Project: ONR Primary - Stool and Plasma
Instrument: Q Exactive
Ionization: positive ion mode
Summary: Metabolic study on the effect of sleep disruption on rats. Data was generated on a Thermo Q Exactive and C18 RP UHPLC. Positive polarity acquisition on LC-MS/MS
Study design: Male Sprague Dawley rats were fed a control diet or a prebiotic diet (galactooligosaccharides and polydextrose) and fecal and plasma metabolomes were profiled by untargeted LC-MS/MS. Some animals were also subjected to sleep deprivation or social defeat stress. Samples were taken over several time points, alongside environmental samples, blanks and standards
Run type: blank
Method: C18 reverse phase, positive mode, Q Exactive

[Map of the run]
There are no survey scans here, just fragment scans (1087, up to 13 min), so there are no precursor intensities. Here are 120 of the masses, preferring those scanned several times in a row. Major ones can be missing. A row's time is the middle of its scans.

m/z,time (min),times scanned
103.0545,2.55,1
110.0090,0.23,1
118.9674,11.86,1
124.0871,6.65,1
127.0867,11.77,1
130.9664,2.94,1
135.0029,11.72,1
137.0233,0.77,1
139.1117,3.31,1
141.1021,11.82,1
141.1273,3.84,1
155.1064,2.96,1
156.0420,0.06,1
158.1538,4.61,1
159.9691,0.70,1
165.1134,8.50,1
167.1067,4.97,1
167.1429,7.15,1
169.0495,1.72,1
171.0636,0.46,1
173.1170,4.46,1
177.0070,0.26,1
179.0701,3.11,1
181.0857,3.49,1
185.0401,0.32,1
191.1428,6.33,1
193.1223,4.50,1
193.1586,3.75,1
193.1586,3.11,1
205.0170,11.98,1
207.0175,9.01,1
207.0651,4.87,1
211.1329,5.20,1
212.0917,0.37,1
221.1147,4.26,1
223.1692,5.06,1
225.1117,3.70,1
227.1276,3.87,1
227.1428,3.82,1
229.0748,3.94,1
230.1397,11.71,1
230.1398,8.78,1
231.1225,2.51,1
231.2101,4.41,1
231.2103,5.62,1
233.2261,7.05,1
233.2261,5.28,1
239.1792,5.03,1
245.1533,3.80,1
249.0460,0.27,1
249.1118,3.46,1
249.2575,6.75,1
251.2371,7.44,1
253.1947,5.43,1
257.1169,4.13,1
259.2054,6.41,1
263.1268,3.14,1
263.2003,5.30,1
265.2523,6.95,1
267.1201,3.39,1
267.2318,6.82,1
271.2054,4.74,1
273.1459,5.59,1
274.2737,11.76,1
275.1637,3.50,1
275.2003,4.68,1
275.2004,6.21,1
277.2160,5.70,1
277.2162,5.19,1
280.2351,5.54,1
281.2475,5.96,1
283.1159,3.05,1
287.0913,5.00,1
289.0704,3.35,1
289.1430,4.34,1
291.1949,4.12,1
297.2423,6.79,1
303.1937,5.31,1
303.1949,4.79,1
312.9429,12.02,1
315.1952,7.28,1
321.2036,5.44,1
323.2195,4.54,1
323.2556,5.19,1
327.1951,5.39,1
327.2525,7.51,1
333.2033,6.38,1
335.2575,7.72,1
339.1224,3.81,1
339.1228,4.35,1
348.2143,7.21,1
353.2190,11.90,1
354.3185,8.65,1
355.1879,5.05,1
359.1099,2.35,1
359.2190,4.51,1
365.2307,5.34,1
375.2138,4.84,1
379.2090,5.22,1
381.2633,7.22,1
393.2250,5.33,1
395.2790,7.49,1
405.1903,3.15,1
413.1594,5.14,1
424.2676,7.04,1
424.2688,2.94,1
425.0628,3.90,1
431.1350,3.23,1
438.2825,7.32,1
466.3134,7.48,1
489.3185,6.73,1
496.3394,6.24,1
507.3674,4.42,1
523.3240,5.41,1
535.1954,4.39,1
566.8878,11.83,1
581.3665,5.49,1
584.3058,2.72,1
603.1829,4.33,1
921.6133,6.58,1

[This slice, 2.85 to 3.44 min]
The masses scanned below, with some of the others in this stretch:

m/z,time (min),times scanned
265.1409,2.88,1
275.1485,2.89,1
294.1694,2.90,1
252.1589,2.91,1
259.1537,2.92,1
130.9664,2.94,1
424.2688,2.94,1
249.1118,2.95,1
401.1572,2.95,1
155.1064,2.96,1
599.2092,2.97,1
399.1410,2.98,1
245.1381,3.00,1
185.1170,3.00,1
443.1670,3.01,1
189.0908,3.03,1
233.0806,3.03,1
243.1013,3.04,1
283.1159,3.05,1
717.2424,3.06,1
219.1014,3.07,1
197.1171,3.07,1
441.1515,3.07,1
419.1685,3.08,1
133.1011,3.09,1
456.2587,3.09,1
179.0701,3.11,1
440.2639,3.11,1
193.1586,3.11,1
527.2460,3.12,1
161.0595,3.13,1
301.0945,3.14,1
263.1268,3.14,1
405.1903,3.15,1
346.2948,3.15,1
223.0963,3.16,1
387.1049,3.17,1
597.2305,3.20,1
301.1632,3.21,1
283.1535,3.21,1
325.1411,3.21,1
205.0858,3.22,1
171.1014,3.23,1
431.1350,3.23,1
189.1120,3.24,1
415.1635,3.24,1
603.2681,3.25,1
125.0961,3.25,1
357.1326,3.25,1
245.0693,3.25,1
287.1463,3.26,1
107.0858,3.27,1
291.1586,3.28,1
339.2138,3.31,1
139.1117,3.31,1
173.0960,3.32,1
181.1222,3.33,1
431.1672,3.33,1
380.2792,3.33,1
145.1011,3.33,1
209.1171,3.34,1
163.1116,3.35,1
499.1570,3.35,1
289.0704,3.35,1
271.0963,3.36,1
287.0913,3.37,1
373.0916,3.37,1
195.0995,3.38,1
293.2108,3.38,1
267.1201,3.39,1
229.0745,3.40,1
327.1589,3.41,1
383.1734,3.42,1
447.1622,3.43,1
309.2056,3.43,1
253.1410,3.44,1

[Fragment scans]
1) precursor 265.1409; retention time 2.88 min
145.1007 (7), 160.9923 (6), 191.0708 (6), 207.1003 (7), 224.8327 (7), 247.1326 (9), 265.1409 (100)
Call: Best ion formula, uncertain: C13H22NaO4+. This spectrum alone may not be enough to confirm it.

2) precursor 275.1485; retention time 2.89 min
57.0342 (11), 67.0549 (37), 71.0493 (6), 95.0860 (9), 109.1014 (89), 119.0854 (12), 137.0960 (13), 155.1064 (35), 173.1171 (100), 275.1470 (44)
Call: Best ion formula, uncertain: C13H23O6+.
Peak assignments: 275.1470 C13H23O6+ precursor; 173.1171 C9H17O3+; 155.1064 C9H15O2+; 137.0960 C9H13O+; 119.0854 C9H11+; 109.1014 C8H13+; 95.0860 C7H11+; 71.0493 C4H7O+; 67.0549 C5H7+; 57.0342 C3H5O+

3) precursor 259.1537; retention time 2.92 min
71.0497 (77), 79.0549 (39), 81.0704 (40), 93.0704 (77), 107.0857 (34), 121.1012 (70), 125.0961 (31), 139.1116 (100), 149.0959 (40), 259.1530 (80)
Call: Best ion formula, uncertain: C13H23O5+.
Peak assignments: 259.1530 C13H23O5+ precursor; 149.0959 C10H13O+; 139.1116 C9H15O+; 125.0961 C8H13O+; 121.1012 C9H13+; 107.0857 C8H11+; 93.0704 C7H9+; 81.0704 C6H9+; 79.0549 C6H7+; 71.0497 C4H7O+

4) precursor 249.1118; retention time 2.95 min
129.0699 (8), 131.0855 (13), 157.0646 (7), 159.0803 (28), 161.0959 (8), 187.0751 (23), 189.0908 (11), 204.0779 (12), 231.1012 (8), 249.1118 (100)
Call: Composition C14H17O4+; not identified further.
Peak assignments: 249.1118 C14H17O4+ precursor; 231.1012 C14H15O3+ (loss of H2O); 204.0779 C12H12O3+•; 189.0908 C12H13O2+ (loss of C2H4O2); 187.0751 C12H11O2+ (loss of C2H6O2); 161.0959 C11H13O+ (loss of C3H4O3); 159.0803 C11H11O+ (loss of C3H6O3); 157.0646 C11H9O+ (loss of C3H8O3); 131.0855 C10H11+; 129.0699 C10H9+

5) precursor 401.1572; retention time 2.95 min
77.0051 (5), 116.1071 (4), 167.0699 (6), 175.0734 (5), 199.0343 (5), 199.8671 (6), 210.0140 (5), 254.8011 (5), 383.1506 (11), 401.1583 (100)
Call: Best ion formula, uncertain: C20H26NaO7+. This scan alone may not settle the call.

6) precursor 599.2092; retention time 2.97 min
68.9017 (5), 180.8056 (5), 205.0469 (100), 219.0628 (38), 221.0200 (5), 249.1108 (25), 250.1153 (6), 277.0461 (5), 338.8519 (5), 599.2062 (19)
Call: C29H36NaO12+; most likely C29H36O12 as [M+Na]+. No structure assigned.
Peak assignments: 599.2062 C29H36NaO12+ precursor; 249.1108 C12H18NaO4+; 219.0628 C10H12NaO4+; 205.0469 C9H10NaO4+

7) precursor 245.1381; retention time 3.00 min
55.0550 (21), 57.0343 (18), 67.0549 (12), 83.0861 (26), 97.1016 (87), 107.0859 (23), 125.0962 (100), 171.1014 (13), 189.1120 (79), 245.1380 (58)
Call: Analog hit: Diethyl 2-methyl-3-oxosuccinate | CCOC(=O)C(=O)C(C)C(=O)OCC | [M+H]+ | delta +42.0470 | +C3H6. So [M+H]+ of C12H20O5. Treat the relationship as a lead only.
Peak assignments: 245.1380 C12H21O5+ precursor; 189.1120 C9H17O4+ (loss of C3H4O); 171.1014 C9H15O3+ (loss of C3H6O2); 125.0962 C8H13O+; 107.0859 C8H11+; 97.1016 C7H13+; 83.0861 C6H11+; 67.0549 C5H7+; 57.0343 C3H5O+; 55.0550 C4H7+

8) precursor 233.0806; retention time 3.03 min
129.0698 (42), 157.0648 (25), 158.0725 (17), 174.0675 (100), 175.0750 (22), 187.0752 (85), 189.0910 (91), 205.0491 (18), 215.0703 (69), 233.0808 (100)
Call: C13H13O4+; most likely C13H12O4 as [M+H]+. No structure assigned.
Peak assignments: 233.0808 C13H13O4+ precursor; 215.0703 C13H11O3+ (loss of H2O); 205.0491 C11H9O4+ (loss of C2H4); 189.0910 C12H13O2+ (loss of CO2); 187.0752 C12H11O2+ (loss of CH2O2); 175.0750 C11H11O2+ (loss of C2H2O2); 174.0675 C11H10O2+•; 158.0725 C11H10O+•; 157.0648 C11H9O+ (loss of C2H4O3); 129.0698 C10H9+

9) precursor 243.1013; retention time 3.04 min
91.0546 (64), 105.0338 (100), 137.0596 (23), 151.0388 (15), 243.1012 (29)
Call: Composition C15H15O3+; not identified further.
Peak assignments: 243.1012 C15H15O3+ precursor; 151.0388 C8H7O3+ (loss of C7H8); 137.0596 C8H9O2+; 105.0338 C7H5O+; 91.0546 C7H7+

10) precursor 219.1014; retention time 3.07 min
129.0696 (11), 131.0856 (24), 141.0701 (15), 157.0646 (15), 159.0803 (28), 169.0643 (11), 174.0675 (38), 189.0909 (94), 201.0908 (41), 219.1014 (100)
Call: Composition C13H15O3+; not identified further.
Peak assignments: 219.1014 C13H15O3+ precursor; 201.0908 C13H13O2+ (loss of H2O); 189.0909 C12H13O2+ (loss of CH2O); 174.0675 C11H10O2+•; 169.0643 C12H9O+; 159.0803 C11H11O+ (loss of C2H4O2); 157.0646 C11H9O+ (loss of C2H6O2); 141.0701 C11H9+ (loss of C2H6O3); 131.0856 C10H11+ (loss of C3H4O3); 129.0696 C10H9+ (loss of C3H6O3)

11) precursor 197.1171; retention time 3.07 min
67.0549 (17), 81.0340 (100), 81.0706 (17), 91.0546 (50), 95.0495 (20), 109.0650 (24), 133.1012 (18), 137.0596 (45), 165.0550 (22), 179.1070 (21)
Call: Composition C11H17O3+; not identified further.
Peak assignments: 179.1070 C11H15O2+ (loss of H2O); 137.0596 C8H9O2+ (loss of C3H8O); 133.1012 C10H13+ (loss of CH2O2 + H2O); 109.0650 C7H9O+ (loss of C4H8O2); 95.0495 C6H7O+; 91.0546 C7H7+; 81.0706 C6H9+; 81.0340 C5H5O+; 67.0549 C5H7+

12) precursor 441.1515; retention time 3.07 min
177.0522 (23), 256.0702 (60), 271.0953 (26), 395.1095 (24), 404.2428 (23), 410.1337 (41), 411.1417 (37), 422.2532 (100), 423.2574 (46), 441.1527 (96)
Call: C22H26NaO8+; most likely C22H26O8 as [M+Na]+. No structure assigned.

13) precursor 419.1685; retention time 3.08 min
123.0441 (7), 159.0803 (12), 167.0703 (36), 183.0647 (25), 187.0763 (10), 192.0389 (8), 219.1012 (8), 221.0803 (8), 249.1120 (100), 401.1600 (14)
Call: Elutes with scan 12, and together they fit one molecule, C22H26O8, as [M+Na]+ there and [M+H]+ here. So this ion is probably C22H27O8+.
Peak assignments: 401.1600 C22H25O7+ (loss of H2O); 249.1120 C14H17O4+; 219.1012 C13H15O3+; 187.0763 C12H11O2+; 183.0647 C9H11O4+; 167.0703 C9H11O3+; 159.0803 C11H11O+; 123.0441 C7H7O2+

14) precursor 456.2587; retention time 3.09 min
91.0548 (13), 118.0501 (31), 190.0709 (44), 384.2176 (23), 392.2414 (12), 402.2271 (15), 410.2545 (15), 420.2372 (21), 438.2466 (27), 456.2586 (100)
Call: Composition C23H38NO8+; not identified further.
Peak assignments: 456.2586 C23H38NO8+ precursor; 410.2545 C22H36NO6+ (loss of CH2O2); 384.2176 C23H30NO4+; 190.0709 C7H12NO5+; 118.0501 C4H8NO3+; 91.0548 C7H7+

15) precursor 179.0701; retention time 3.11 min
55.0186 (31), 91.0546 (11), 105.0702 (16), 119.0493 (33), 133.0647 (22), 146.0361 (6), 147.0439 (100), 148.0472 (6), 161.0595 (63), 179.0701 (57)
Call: Coniferyl aldehyde, C10H10O3, [M+H]+, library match (level 2). SMILES COc1cc(C=CC=O)ccc1O. Class: Benzenoids / Phenols.
Peak assignments: 179.0701 C10H11O3+ precursor; 161.0595 C10H9O2+ (loss of H2O); 147.0439 C9H7O2+ coumaroyl acylium; 133.0647 C9H9O+ (loss of CH2O2); 119.0493 C8H7O+ (loss of C2H4O2); 105.0702 C8H9+ (loss of C2H2O3); 91.0546 C7H7+ benzyl/tropylium; 55.0186 C3H3O+

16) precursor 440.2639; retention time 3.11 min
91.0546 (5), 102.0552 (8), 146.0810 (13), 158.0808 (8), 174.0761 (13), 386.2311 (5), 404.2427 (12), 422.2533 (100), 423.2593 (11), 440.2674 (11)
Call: Low-mass fragments fit 146.0810 C6H12NO3+, 102.0552 C4H8NO2+, 91.0546 C7H7+.

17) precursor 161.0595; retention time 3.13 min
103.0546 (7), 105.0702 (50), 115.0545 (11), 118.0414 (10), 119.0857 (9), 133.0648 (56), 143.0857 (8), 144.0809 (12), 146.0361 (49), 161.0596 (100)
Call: Appears at about the same time as scan 15, and the two masses fit one molecule, C10H10O3, as [M+H]+ there and [M+H-H2O]+ here. Going by this scan only: Tentatively 2-Methoxycinnamic acid, COc1ccccc1C=CC(=O)O (C10H10O3, [M+H-H2O]+). Class: Cinnamic acids and derivatives.
Peak assignments: 161.0596 C10H9O2+ precursor; 146.0361 C9H6O2+•; 133.0648 C9H9O+ (loss of CO); 118.0414 C8H6O+•; 115.0545 C9H7+ (loss of CH2O2); 105.0702 C8H9+ (loss of C2O2); 103.0546 C8H7+ (loss of C2H2O2)
Chance of each structure for C10H10O3 [M+H-H2O]+: 0.64 2-Methoxycinnamic acid, COc1ccccc1C=CC(=O)O; 0.08 Coniferyl aldehyde, COc1cc(C=CC=O)ccc1O; 0.03 2-ethenyl-6-methoxybenzoic acid, C=Cc1cccc(OC)c1C(=O)O; 0.03 3-(methoxymethylidene)-1-benzofuran-2-ol, COC=C1c2ccccc2OC1O; 0.22 something else

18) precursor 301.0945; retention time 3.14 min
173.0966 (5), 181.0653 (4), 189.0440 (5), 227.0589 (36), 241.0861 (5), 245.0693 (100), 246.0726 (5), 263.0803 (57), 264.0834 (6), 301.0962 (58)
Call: Likely metal adduct ion.

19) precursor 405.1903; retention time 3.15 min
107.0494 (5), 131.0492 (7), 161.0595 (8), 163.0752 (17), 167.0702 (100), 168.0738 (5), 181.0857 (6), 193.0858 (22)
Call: Composition C22H29O7+; not identified further.
Peak assignments: 193.0858 C11H13O3+; 181.0857 C10H13O3+; 167.0702 C9H11O3+; 163.0752 C10H11O2+; 161.0595 C10H9O2+; 131.0492 C9H7O+; 107.0494 C7H7O+

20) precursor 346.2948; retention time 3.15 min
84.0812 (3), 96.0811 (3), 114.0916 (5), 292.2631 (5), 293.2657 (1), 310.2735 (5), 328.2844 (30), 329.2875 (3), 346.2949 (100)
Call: C19H40NO4+; most likely C19H39NO4 as [M+H]+. No structure assigned.
Peak assignments: 346.2949 C19H40NO4+ precursor; 328.2844 C19H38NO3+ (loss of H2O); 114.0916 C6H12NO+; 96.0811 C6H10N+; 84.0812 C5H10N+

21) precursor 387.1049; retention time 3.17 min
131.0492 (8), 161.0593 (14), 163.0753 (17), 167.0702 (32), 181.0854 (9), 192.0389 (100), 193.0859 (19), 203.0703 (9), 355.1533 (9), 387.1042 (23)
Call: C18H20NaO8+; most likely C18H20O8 as [M+Na]+. No structure assigned.
Peak assignments: 387.1042 C18H20NaO8+ precursor; 203.0703 C12H11O3+; 193.0859 C11H13O3+; 192.0389 C8H9NaO4+•; 181.0854 C10H13O3+; 167.0702 C9H11O3+; 163.0753 C10H11O2+; 161.0593 C10H9O2+; 131.0492 C9H7O+

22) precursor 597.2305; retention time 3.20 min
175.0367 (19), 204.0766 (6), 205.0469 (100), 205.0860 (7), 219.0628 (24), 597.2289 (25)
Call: C30H38NaO11+; most likely C30H38O11 as [M+Na]+. No structure assigned. Class: Dibenzylbutane lignans. This scan alone may not settle the call.
Peak assignments: 597.2289 C30H38NaO11+ precursor; 219.0628 C10H12NaO4+; 205.0860 C12H13O3+; 205.0469 C9H10NaO4+; 175.0367 C8H8NaO3+

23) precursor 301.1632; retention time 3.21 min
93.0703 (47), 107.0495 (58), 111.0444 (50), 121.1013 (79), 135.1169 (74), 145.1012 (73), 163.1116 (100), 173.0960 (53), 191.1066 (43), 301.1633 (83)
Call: Mass differences fit C6H12O6 to 121.1013. Low-mass fragments fit 173.0960 C12H13O+, 145.1012 C11H13+, 135.1169 C10H15+, 121.1013 C9H13+, 111.0444 C6H7O2+, 107.0495 C7H7O+, 93.0703 C7H9+.

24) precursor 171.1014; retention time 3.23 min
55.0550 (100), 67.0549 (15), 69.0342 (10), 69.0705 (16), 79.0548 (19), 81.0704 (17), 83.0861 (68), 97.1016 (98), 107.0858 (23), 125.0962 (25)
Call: Composition C9H15O3+; not identified further. Class: Lactones.
Peak assignments: 125.0962 C8H13O+ (loss of CH2O2); 107.0858 C8H11+ (loss of CH2O2 + H2O); 97.1016 C7H13+ (loss of C2H2O3); 83.0861 C6H11+ (loss of C3H4O3); 81.0704 C6H9+ (loss of C3H6O3); 79.0548 C6H7+ (loss of C3H8O3); 69.0705 C5H9+; 69.0342 C4H5O+; 67.0549 C5H7+; 55.0550 C4H7+

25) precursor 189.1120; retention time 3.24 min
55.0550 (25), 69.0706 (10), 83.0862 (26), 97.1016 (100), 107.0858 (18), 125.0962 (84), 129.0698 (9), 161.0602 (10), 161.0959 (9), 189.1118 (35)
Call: C9H17O4+; most likely C9H16O4 as [M+H]+. No structure assigned. Class: Fatty Acyls.
Peak assignments: 189.1118 C9H17O4+ precursor; 125.0962 C8H13O+ (loss of CH2O2 + H2O); 107.0858 C8H11+; 97.1016 C7H13+ (loss of C2H4O4); 83.0862 C6H11+; 69.0706 C5H9+; 55.0550 C4H7+
Chance of each structure for C9H16O4 [M+H]+: 0.25 Azelaic acid, O=C(O)CCCCCCCC(=O)O; 0.03 3-ethylheptanedioic acid, CCC(CCCC(=O)O)CC(=O)O; 0.03 3,4-dimethylheptanedioic acid, CC(CCC(=O)O)C(C)CC(=O)O; 0.69 something else

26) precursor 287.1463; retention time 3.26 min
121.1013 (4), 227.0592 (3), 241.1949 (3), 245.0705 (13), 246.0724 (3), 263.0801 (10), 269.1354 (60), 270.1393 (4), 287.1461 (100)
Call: Best ion formula, uncertain: C12H24NaO6+.

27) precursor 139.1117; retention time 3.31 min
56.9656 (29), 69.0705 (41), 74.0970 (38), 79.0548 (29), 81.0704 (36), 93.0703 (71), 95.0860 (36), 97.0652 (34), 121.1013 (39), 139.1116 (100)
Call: Composition C9H15O+; not identified further.
Peak assignments: 139.1116 C9H15O+ precursor; 121.1013 C9H13+ (loss of H2O); 97.0652 C6H9O+ (loss of C3H6); 95.0860 C7H11+ (loss of C2H4O); 93.0703 C7H9+ (loss of C2H6O); 81.0704 C6H9+ (loss of C3H6O); 79.0548 C6H7+ (loss of C3H8O); 69.0705 C5H9+ (loss of C4H6O)
Chance of each structure: 0.10 Trans,cis-2,6-Nonadienal, CCC=CCCC=CC=O as [M+H]+; 0.05 4-Hydroxynonenal, CCCCCC(O)C=CC=O as [M+H-H2O]+; 0.03 2-prop-2-enylcyclohexan-1-one, C=CCC1CCCCC1=O as [M+H]+; 0.82 something else

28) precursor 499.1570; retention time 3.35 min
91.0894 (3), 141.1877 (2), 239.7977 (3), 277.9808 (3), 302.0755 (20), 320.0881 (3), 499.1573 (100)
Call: Best ion formula, uncertain: C24H28NaO10+. Another ion of the same compound would help confirm this.

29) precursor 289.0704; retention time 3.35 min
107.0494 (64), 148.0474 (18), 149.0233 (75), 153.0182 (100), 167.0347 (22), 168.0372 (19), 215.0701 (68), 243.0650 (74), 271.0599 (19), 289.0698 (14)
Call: [M+H]+ of Dihydrokaempferol (C15H12O6); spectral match. O=C1c2c(O)cc(O)cc2OC(c2ccc(O)cc2)C1O. Compound class: Flavonoids.
Peak assignments: 289.0698 C15H13O6+ precursor; 271.0599 C15H11O5+ (loss of H2O); 243.0650 C14H11O4+ (loss of CH2O2); 215.0701 C13H11O3+ (loss of C2H2O3); 167.0347 C8H7O4+; 153.0182 C7H5O4+; 149.0233 C8H5O3+; 107.0494 C7H7O+

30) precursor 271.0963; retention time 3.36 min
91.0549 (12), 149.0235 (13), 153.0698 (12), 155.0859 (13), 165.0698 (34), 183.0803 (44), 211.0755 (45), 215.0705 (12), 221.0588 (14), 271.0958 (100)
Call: C16H15O4+; most likely C16H14O4 as [M+H]+. No structure assigned. Class: Stilbenes.
Peak assignments: 271.0958 C16H15O4+ precursor; 215.0705 C13H11O3+ (loss of C3H4O); 211.0755 C14H11O2+ (loss of C2H4O2); 183.0803 C13H11O+ (loss of C3H4O3); 165.0698 C13H9+; 155.0859 C12H11+; 153.0698 C12H9+; 149.0235 C8H5O3+; 91.0549 C7H7+
Chance of each structure for C16H14O4 [M+H]+: 0.12 COc1cc(C=Cc2ccc(O)c(C=O)c2)ccc1O; 0.05 COc1cc(C=Cc2ccc(O)cc2)cc(C=O)c1O (in silico); 0.83 something else

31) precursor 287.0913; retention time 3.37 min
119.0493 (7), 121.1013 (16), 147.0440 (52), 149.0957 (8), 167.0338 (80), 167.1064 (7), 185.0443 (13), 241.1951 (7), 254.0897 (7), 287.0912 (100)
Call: Likely Sakuranetin, COc1cc(O)c2c(c1)OC(c1ccc(O)cc1)CC2=O (C16H14O5, [M+H]+).
Peak assignments: 287.0912 C16H15O5+ precursor; 185.0443 C8H9O5+; 167.0338 C8H7O4+; 147.0440 C9H7O2+; 119.0493 C8H7O+
Chance of each structure for C16H14O5 [M+H]+: 0.74 Sakuranetin, COc1cc(O)c2c(c1)OC(c1ccc(O)cc1)CC2=O; 0.08 Poriol, Cc1c(O)cc2c(c1O)C(=O)CC(c1ccc(O)cc1)O2; 0.04 5,7,4'-trihydroxy-8-methylflavanone, Cc1c(O)cc(O)c2c1OC(c1ccc(O)cc1)CC2=O; 0.14 something else

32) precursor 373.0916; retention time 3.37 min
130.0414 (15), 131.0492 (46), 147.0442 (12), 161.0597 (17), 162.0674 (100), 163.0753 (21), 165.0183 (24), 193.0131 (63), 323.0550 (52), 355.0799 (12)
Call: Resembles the [M+H]+ spectrum of Cleomiscosin A (COc1cc(C2Oc3c(OC)cc4ccc(=O)oc4c3OC2CO)ccc1O, m/z 387.1074); the precursor differs by -CH2. So [M+H]+ of C19H16O8. Reads as one CH2 fewer (demethylated form or lower homolog). The formula is firmer than the structure.
Peak assignments: 323.0550 C18H11O6+; 193.0131 C9H5O5+; 165.0183 C8H5O4+; 163.0753 C10H11O2+; 162.0674 C10H10O2+•; 161.0597 C10H9O2+; 147.0442 C9H7O2+; 131.0492 C9H7O+; 130.0414 C9H6O+•

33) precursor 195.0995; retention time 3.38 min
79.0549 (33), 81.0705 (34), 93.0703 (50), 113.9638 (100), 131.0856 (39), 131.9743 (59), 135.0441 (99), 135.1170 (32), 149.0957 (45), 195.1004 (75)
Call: Best ion formula, uncertain: C9H16NaO3+. This spectrum alone may not be enough to confirm it.

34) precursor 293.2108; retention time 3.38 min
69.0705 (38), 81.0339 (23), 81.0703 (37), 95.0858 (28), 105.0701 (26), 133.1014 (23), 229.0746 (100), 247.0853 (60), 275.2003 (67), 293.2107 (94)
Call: Composition C18H29O3+; not identified further.
Peak assignments: 293.2107 C18H29O3+ precursor; 275.2003 C18H27O2+ (loss of H2O); 133.1014 C10H13+; 105.0701 C8H9+; 95.0858 C7H11+; 81.0703 C6H9+; 81.0339 C5H5O+; 69.0705 C5H9+

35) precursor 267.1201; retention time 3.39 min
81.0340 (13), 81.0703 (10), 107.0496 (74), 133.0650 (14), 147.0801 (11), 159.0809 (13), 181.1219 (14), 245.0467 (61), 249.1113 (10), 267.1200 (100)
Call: Best ion formula, uncertain: C12H20NaO5+. This spectrum alone may not be enough to confirm it.
Peak assignments: 267.1200 C12H20NaO5+ precursor; 181.1219 C11H17O2+ (loss of CH3NaO3); 159.0809 C11H11O+; 147.0801 C10H11O+; 133.0650 C9H9O+; 107.0496 C7H7O+; 81.0703 C6H9+; 81.0340 C5H5O+

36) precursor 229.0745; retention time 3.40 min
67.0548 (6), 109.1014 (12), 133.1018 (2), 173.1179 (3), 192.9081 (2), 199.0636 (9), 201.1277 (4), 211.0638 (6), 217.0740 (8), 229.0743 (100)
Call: Mass differences fit H2O to 211.0638, CH2O to 199.0636. Low-mass fragments fit 109.1014 C8H13+, 67.0548 C5H7+.

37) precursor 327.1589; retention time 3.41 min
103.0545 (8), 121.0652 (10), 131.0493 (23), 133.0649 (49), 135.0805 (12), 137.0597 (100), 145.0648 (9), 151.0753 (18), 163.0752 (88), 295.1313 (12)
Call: Composition C20H23O4+; not identified further.
Peak assignments: 163.0752 C10H11O2+; 151.0753 C9H11O2+; 145.0648 C10H9O+; 137.0597 C8H9O2+; 135.0805 C9H11O+; 133.0649 C9H9O+; 131.0493 C9H7O+; 121.0652 C8H9O+; 103.0545 C8H7+

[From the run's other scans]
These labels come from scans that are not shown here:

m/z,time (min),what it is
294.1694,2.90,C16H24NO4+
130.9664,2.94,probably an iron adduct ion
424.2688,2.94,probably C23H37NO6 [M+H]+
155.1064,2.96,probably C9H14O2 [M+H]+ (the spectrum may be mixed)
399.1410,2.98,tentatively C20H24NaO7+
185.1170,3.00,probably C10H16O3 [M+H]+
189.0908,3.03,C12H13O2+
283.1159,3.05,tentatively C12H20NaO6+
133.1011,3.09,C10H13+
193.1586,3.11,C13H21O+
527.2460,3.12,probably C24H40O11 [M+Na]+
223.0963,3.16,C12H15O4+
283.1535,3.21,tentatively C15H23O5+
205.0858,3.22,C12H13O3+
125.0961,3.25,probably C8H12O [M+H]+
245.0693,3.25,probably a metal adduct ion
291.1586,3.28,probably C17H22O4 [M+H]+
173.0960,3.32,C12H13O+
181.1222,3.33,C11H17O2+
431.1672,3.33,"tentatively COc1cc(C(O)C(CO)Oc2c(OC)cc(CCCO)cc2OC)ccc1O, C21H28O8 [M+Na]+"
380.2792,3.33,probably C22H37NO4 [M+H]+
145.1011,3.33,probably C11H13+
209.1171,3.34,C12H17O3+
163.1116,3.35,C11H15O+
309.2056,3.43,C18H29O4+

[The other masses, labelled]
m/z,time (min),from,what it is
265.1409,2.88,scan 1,tentatively C13H22NaO4+
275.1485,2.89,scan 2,tentatively C13H23O6+
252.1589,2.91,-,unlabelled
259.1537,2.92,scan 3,tentatively C13H23O5+
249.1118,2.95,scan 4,C14H17O4+
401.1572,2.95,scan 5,tentatively C20H26NaO7+
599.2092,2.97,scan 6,probably C29H36O12 [M+Na]+
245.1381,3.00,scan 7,probably C12H20O5 [M+H]+
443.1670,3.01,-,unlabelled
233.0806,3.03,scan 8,probably C13H12O4 [M+H]+
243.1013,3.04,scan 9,C15H15O3+
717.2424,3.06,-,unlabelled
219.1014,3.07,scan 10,C13H15O3+
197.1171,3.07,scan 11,C11H17O3+
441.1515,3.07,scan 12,probably C22H26O8 [M+Na]+
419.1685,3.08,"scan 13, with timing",probably [M+H]+ of the molecule that gives 441.1515 (C22H26O8)
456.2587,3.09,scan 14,C23H38NO8+
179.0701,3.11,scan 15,"putatively Coniferyl aldehyde, C10H10O3 [M+H]+"
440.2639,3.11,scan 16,unlabelled
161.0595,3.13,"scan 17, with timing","tentatively 2-Methoxycinnamic acid, C10H10O3 [M+H-H2O]+, though it may just be [M+H-H2O]+ of the molecule that gives 179.0701 (putatively Coniferyl aldehyde)"
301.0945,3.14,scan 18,probably a metal adduct ion
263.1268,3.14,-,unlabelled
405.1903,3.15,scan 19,C22H29O7+
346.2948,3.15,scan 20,probably C19H39NO4 [M+H]+
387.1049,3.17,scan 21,probably C18H20O8 [M+Na]+
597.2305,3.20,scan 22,probably C30H38O11 [M+Na]+
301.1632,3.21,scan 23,unlabelled
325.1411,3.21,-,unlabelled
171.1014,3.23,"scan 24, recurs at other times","C9H15O3+ (perhaps background, or a peak's tail)"
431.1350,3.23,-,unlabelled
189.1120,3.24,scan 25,probably C9H16O4 [M+H]+
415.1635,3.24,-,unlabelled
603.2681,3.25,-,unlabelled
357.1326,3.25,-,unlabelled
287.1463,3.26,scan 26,tentatively C12H24NaO6+
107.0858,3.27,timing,probably [M+H-H2O]+ of the molecule that gives 125.0961 (C8H12O)
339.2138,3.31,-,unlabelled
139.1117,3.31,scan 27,C9H15O+
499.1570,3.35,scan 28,tentatively C24H28NaO10+
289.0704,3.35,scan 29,"putatively Dihydrokaempferol, C15H12O6 [M+H]+"
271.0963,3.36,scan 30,probably C16H14O4 [M+H]+
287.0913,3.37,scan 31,"likely Sakuranetin, C16H14O5 [M+H]+"
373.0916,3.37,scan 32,probably C19H16O8 [M+H]+
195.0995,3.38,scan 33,tentatively C9H16NaO3+
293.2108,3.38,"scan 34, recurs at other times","C18H29O3+ (perhaps background, or a peak's tail)"
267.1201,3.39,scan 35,tentatively C12H20NaO5+
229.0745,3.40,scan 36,unlabelled
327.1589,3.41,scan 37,C20H23O4+
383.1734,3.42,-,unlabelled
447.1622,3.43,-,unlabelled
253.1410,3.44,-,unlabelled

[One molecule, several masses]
- At 3.07 min, 2 masses probably come from one molecule, C22H26O8: 441.1515 [M+Na]+ and 419.1685 [M+H]+.
- At 3.25 min, 2 masses probably come from one molecule, C8H12O: 125.0961 [M+H]+ and 107.0858 [M+H-H2O]+.